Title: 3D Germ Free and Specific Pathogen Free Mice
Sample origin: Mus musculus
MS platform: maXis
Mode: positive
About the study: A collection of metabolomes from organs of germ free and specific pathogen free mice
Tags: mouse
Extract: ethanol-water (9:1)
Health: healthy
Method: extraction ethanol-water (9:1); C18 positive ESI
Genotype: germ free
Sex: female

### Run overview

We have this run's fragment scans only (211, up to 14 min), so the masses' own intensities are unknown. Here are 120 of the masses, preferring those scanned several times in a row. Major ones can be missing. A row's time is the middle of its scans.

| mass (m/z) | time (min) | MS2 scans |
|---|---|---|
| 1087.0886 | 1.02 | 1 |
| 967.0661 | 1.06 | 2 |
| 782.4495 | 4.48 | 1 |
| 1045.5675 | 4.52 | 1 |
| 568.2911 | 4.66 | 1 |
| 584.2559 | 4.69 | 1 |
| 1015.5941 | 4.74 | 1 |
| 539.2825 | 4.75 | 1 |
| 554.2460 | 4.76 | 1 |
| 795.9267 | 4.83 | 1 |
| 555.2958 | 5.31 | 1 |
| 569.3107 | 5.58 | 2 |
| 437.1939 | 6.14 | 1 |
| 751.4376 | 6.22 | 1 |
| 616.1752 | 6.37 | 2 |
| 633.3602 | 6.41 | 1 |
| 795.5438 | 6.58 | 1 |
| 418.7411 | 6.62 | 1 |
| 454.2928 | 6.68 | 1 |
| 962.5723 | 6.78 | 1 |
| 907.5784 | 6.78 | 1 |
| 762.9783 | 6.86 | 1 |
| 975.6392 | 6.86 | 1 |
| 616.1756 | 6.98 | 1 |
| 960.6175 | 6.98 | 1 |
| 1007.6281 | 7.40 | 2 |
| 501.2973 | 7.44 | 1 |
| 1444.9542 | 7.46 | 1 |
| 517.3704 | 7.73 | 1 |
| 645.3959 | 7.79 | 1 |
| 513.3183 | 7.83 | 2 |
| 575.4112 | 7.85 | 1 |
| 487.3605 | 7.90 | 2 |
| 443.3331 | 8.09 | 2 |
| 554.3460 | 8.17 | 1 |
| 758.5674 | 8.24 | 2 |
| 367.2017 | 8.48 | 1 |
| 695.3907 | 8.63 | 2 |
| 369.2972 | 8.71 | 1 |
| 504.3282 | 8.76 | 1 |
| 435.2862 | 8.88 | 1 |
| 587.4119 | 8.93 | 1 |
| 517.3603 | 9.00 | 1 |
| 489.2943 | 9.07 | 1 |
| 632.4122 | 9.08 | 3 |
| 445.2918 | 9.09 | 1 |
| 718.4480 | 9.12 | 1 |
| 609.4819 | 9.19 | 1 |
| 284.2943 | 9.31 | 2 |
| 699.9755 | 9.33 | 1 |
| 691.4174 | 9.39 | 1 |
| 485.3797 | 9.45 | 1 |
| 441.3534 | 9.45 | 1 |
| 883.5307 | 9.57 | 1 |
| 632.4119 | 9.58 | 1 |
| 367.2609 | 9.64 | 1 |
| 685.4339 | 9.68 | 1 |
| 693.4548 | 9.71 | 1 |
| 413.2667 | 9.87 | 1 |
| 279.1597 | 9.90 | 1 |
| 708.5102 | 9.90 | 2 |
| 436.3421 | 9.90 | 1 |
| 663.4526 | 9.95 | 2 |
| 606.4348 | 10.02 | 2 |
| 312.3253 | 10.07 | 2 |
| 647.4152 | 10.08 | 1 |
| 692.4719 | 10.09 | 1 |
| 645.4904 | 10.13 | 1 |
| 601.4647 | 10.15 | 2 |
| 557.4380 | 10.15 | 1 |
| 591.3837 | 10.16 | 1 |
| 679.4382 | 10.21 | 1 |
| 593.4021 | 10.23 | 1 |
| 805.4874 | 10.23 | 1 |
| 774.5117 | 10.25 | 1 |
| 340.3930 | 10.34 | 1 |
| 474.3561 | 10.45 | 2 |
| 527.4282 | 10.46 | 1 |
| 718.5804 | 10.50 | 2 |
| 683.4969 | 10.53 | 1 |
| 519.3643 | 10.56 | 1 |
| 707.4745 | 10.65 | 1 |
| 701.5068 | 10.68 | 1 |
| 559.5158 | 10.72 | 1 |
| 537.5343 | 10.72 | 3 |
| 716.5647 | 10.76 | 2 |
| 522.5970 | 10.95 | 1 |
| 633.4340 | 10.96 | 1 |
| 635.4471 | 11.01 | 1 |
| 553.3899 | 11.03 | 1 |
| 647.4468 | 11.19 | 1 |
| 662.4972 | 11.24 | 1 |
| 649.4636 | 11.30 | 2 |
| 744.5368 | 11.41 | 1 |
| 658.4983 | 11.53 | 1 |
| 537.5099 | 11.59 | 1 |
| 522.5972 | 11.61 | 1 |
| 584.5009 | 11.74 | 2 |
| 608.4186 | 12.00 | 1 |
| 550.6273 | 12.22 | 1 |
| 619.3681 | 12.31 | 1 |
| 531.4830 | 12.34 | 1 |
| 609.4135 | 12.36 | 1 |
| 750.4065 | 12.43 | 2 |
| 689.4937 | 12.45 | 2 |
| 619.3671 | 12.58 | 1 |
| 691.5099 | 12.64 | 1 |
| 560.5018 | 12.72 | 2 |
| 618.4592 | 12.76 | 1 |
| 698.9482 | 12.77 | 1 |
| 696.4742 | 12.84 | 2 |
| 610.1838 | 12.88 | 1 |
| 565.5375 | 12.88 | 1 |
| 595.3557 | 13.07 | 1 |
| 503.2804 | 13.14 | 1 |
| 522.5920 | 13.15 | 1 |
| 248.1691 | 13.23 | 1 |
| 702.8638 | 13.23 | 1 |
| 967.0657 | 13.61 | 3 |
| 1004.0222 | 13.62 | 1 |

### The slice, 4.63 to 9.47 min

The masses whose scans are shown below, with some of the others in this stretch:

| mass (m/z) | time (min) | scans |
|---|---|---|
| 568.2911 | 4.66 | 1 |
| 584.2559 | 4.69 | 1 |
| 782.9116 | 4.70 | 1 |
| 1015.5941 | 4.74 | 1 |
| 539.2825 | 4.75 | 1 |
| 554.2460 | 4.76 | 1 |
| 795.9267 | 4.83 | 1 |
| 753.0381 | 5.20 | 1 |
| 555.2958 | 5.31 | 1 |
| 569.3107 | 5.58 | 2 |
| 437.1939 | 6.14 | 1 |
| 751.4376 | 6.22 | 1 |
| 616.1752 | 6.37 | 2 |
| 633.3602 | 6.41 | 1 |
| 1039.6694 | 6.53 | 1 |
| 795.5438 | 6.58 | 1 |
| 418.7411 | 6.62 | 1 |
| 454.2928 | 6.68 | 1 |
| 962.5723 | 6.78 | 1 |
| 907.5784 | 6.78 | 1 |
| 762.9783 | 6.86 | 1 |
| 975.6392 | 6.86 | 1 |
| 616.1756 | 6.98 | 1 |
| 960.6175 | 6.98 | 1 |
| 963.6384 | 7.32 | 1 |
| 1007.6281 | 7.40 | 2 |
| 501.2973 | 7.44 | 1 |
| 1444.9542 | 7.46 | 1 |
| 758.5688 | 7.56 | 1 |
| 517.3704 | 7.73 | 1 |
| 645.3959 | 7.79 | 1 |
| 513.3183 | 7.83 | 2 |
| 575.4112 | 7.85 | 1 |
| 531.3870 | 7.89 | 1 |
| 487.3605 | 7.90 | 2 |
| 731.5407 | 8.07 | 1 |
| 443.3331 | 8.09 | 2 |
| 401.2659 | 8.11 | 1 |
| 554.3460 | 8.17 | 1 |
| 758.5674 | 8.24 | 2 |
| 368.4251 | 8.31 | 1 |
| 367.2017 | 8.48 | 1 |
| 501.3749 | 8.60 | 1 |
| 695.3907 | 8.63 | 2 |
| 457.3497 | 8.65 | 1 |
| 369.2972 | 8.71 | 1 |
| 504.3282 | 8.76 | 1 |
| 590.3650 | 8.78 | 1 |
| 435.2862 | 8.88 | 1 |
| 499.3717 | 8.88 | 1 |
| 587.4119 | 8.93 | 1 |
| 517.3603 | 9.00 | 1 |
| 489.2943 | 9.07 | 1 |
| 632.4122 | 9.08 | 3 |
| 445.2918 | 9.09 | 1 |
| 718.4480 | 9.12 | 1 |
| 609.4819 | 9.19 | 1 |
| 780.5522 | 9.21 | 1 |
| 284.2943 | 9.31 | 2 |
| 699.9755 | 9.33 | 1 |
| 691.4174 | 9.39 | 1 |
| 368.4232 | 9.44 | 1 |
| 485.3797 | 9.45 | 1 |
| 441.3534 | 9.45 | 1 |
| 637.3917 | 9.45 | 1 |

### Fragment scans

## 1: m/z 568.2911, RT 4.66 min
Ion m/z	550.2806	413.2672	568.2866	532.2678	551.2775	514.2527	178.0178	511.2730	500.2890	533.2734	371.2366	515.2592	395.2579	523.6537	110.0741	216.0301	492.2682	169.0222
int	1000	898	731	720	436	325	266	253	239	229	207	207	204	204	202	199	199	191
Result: Losses from the precursor: H2O to 550.2806.

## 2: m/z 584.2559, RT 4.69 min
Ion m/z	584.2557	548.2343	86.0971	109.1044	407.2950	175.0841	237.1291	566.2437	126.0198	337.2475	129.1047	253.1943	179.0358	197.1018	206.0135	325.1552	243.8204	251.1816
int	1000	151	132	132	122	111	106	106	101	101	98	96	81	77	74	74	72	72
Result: C29H36ClFN7O3+; most likely C29H35ClFN7O3 as [M+H]+. No structure assigned. Likely class: Benzene and substituted derivatives.
Annotated peaks:
- m/z 86.0971 C5H12N+
- m/z 175.0841 C8H9N5+•
- m/z 206.0135 C6H6ClFN3O2+
- m/z 253.1943 C19H25+
- m/z 548.2343 C29H32ClFN7O+
- m/z 566.2437 C29H34ClFN7O2+
- m/z 584.2557 C29H36ClFN7O3+ (precursor)
Ranked candidates for C29H35ClFN7O3 [M+H]+:
- Sunvozertinib, C=CC(=O)Nc1cc(Nc2nccc(Nc3cc(Cl)c(F)cc3C(C)(C)O)n2)c(OC)cc1N1CCC(N(C)C)C1: 47%
- other: 53%

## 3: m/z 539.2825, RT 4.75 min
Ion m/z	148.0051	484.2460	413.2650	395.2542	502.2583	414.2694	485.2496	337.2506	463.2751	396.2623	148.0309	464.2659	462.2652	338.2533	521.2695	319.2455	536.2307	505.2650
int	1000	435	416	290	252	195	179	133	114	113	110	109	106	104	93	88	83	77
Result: Tentative composition C26H45NNaO7S+. What was isolated is the M+1 isotope of that ion.

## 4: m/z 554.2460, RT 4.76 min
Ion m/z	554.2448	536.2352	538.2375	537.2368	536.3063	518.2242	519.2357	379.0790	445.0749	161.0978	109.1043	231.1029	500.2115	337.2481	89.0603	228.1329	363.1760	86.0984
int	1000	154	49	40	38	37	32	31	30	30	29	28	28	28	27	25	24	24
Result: Losses from the precursor: H2O to 536.2352, 2 H2O to 518.2242. By mass alone: 89.0603 C4H9O2+.

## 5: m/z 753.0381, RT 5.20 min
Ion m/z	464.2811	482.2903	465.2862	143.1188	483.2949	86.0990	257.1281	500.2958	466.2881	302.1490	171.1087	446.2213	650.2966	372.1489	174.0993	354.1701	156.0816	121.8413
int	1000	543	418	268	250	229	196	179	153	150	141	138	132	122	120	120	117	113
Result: By mass alone: 156.0816 C11H10N+, 143.1188 C7H15N2O+.

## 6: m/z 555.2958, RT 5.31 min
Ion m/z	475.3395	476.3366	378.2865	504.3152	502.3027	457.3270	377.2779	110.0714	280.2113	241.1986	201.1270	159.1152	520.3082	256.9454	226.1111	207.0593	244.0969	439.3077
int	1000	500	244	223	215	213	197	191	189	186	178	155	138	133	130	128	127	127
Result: Tentative composition C27H48NaO8S+.

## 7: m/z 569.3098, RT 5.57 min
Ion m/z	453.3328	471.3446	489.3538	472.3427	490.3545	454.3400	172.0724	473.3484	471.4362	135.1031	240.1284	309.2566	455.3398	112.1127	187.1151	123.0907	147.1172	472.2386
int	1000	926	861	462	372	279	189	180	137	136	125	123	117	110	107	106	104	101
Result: C28H50NaO8S+; most likely C28H50O8S as [M+Na]+. No structure assigned.

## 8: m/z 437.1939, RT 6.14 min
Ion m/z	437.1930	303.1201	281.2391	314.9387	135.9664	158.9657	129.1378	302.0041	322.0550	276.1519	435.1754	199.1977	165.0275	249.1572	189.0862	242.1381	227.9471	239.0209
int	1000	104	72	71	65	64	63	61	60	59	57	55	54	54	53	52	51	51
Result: Tentative composition C24H30NaO6+. A better scan would help confirm this.

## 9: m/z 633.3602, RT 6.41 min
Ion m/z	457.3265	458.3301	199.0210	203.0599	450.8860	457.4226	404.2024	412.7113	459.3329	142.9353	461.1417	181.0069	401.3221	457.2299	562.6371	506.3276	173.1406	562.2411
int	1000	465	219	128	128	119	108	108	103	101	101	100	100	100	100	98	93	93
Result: Tentative composition C33H54NaO10+.
Annotated peaks:
- m/z 199.0210 C6H8NaO6+
- m/z 401.3221 C30H41+
- m/z 457.3265 C27H46NaO4+

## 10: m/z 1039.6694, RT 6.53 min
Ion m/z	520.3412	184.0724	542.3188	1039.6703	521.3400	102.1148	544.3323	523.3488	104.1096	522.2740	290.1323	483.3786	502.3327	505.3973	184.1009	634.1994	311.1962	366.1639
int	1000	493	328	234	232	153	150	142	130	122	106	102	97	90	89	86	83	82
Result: The ion is C52H101N2O14P2+. Another ion of the same compound would help confirm this. Some main peaks are unassigned, so the spectrum may be mixed.

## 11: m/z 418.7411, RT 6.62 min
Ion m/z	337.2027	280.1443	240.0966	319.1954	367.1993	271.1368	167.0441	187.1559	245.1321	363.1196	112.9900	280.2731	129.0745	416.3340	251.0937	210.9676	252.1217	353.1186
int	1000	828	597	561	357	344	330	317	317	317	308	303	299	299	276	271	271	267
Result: Unknown.

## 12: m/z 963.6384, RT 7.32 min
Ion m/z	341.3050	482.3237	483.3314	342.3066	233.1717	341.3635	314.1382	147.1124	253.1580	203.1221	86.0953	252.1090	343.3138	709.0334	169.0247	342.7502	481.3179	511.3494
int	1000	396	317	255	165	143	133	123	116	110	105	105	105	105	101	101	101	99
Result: Tentative composition C46H97N2O14P2+. A better scan would help confirm this.
Annotated peaks:
- m/z 147.1124 C6H15N2O2+
- m/z 169.0247 C6H5N2O4+
- m/z 252.1090 C9H18NO7+
- m/z 341.3050 C21H41O3+

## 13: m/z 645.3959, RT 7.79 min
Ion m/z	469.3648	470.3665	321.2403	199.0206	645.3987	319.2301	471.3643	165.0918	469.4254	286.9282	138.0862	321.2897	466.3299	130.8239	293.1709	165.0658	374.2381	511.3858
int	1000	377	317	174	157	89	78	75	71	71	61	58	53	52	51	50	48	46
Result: Tentative composition C35H58NaO9+.
Annotated peaks:
- m/z 165.0918 C10H13O2+
- m/z 199.0206 C6H8NaO6+
- m/z 293.1709 C15H26NaO4+
- m/z 321.2403 C18H34NaO3+
- m/z 469.3648 C29H50NaO3+
- m/z 645.3987 C35H58NaO9+ (precursor)

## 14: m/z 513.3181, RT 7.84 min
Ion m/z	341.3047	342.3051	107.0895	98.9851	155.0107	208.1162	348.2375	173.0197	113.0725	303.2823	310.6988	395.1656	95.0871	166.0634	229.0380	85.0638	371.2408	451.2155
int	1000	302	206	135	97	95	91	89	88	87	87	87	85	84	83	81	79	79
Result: A weak lead: LPG 18:0, C24H49O9P, [M+H]+.
Annotated peaks:
- m/z 98.9851 H4O4P+
- m/z 155.0107 C3H8O5P+
- m/z 341.3047 C21H41O3+

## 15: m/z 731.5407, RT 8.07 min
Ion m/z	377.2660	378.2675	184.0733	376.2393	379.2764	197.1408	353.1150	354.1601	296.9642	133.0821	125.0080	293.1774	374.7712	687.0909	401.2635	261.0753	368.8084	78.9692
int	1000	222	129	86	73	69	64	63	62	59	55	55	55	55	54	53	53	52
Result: The ion is C42H76NaO8+. A better scan would help confirm this.
Annotated peaks:
- m/z 261.0753 C14H13O5+
- m/z 377.2660 C21H38NaO4+

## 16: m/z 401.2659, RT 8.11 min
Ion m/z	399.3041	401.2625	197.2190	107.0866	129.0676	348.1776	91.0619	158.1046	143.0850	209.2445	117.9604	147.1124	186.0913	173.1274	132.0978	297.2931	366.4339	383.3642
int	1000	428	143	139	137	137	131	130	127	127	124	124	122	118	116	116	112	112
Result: Tentative composition C23H38NaO4+. Another ion of the same compound would help confirm this. Some main peaks are unassigned, so the spectrum may be mixed.

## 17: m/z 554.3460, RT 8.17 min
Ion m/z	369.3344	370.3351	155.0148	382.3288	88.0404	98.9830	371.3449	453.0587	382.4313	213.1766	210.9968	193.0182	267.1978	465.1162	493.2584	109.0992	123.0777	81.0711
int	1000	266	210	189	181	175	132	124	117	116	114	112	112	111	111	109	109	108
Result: Tentative composition C26H53NO9P+.

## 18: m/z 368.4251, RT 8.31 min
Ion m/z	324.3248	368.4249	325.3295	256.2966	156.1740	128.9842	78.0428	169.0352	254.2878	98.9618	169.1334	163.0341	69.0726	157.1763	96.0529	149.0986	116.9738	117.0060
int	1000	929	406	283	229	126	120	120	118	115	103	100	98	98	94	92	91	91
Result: C25H54N+; most likely C25H54N as [M]+. No structure assigned. Some main peaks are unassigned, so the spectrum may be mixed.

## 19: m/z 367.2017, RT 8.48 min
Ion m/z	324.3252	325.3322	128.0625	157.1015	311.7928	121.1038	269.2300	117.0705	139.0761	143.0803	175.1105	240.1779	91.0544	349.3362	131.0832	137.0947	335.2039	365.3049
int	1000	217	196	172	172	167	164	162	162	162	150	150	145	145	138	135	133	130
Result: By mass alone: 157.1015 C12H13+, 139.0761 C8H11O2+, 117.0705 C9H9+, 91.0544 C7H7+.

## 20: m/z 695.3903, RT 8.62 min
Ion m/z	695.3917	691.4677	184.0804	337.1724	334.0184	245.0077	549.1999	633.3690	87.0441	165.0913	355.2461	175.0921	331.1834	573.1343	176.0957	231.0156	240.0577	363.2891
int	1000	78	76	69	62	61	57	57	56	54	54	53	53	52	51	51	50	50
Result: Tentative composition C39H60KO8+. Another ion of the same compound would help confirm this.

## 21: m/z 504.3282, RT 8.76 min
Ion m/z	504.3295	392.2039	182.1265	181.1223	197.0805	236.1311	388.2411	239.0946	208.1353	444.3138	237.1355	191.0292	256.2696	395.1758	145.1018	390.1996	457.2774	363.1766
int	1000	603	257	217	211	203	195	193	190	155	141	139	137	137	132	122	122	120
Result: Tentative composition C27H47NNaO6+. A better scan would help confirm this.

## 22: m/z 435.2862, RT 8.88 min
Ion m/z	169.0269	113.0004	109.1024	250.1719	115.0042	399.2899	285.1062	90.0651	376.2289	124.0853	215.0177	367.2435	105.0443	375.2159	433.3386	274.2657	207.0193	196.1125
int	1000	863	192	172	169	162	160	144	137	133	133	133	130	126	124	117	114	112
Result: By mass alone: 105.0443 C6H5N2+.

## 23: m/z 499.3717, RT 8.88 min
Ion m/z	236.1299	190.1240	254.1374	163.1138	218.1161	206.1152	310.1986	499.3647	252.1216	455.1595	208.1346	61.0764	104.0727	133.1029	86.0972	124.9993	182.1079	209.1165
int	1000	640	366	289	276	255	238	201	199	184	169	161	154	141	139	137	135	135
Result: By mass alone: 86.0972 C5H12N+, 61.0764 C2H9N2+.

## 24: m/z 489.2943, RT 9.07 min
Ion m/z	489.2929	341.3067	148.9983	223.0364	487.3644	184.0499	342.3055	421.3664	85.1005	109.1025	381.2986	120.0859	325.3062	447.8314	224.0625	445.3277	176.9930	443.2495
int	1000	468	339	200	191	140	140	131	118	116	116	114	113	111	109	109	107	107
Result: Tentative composition C23H47NaO7P+.

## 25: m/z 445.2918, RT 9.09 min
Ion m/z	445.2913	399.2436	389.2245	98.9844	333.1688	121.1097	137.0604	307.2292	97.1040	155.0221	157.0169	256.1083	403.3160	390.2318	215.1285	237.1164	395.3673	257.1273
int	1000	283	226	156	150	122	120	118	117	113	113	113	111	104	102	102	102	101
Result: By mass alone: 137.0604 C8H9O2+.

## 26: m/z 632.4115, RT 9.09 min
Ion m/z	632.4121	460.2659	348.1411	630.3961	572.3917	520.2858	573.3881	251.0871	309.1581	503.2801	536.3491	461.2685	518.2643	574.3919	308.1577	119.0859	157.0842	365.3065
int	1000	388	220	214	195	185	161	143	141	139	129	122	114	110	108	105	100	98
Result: Losses from the precursor: C2H4O2 to 572.3917. By mass alone: 119.0859 C9H11+.

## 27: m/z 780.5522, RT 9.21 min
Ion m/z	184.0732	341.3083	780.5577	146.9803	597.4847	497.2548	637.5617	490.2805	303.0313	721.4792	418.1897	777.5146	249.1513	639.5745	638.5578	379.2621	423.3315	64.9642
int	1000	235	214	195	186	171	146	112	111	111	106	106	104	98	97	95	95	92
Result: Likely the lipid PC 36:5 (C44H78NO8P, [M+H]+).
Annotated peaks:
- m/z 184.0732 C5H15NO4P+
- m/z 249.1513 C18H19N+•
- m/z 341.3083 C24H39N+•
- m/z 418.1897 C23H31O5P+•
- m/z 497.2548 C25H40NO7P+•
- m/z 639.5745 C43H75O3+
- m/z 721.4792 C41H70O8P+
- m/z 780.5577 C44H79NO8P+ (precursor)

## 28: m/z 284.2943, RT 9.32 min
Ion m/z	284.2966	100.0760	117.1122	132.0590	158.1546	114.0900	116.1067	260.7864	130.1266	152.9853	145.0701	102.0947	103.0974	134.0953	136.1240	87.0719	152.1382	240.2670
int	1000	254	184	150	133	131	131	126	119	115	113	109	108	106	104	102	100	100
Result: The ion is C18H38NO+.

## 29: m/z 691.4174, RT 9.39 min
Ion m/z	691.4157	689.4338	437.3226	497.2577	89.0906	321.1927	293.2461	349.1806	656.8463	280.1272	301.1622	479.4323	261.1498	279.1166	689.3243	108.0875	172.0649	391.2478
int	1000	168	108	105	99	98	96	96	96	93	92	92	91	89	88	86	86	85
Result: Tentative composition C40H60NaO8+. Another ion of the same compound would help confirm this.

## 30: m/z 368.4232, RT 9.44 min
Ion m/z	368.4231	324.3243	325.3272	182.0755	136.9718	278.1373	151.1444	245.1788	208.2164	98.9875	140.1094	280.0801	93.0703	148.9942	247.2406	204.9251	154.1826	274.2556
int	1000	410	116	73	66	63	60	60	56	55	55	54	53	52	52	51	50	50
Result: Tentative composition C25H54N+. A better scan would help confirm this.

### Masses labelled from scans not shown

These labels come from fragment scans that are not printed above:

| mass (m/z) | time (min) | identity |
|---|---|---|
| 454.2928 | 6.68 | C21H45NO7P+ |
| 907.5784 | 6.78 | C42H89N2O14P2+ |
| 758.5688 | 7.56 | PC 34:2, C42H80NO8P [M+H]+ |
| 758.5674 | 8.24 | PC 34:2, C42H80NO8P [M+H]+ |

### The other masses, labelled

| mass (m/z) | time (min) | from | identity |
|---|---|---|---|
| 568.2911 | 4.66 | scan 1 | unknown |
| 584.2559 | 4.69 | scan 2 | probably C29H35ClFN7O3 [M+H]+ |
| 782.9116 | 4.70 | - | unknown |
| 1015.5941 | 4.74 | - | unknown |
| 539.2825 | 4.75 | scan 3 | perhaps an isotope peak of C26H45NNaO7S+ |
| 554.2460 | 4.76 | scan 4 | unknown |
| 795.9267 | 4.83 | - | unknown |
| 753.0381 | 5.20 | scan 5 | unknown |
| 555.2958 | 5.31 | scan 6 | tentatively C27H48NaO8S+ |
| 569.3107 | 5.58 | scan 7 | probably C28H50O8S [M+Na]+ |
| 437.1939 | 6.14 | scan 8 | tentatively C24H30NaO6+ |
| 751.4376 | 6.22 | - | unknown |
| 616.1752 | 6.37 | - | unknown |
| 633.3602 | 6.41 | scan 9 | tentatively C33H54NaO10+ |
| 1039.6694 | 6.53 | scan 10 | probably C52H101N2O14P2+ (the spectrum may be mixed) |
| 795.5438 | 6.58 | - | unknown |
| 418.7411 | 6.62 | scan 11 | unknown |
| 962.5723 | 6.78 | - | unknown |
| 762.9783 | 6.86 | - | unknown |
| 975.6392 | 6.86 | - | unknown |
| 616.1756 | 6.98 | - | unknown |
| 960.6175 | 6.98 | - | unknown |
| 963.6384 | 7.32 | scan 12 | tentatively C46H97N2O14P2+ |
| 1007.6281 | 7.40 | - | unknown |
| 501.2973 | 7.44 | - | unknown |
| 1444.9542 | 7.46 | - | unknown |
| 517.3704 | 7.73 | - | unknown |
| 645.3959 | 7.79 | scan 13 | tentatively C35H58NaO9+ |
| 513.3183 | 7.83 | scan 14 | tentatively LPG 18:0, C24H49O9P [M+H]+ |
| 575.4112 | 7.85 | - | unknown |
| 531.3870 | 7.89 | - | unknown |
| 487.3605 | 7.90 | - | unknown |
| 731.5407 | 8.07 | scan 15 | probably C42H76NaO8+ |
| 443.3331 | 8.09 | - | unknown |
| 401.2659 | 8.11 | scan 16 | tentatively C23H38NaO4+ (the spectrum may be mixed) |
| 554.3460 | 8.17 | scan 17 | tentatively C26H53NO9P+ |
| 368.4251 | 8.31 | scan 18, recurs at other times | probably C25H54N [M]+ (the spectrum may be mixed) (perhaps background, or a peak's tail) |
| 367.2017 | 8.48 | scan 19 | unknown |
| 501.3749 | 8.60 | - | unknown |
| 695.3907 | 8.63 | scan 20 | tentatively C39H60KO8+ |
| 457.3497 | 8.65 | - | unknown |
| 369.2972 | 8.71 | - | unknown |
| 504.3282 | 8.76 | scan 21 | tentatively C27H47NNaO6+ |
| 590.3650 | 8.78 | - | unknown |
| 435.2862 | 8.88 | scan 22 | unknown |
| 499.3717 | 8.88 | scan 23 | unknown |
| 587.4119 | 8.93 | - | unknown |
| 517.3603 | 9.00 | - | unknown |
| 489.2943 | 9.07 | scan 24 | tentatively C23H47NaO7P+ |
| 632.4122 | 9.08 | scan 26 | unknown |
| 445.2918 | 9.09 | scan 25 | unknown |
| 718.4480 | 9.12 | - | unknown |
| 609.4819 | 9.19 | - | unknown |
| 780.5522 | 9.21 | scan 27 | likely PC 36:5, C44H78NO8P [M+H]+ |
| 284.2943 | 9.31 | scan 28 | probably C18H38NO+ |
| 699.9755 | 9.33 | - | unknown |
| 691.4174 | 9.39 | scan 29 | tentatively C40H60NaO8+ |
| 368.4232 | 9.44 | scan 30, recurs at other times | tentatively C25H54N+ (perhaps background, or a peak's tail) |
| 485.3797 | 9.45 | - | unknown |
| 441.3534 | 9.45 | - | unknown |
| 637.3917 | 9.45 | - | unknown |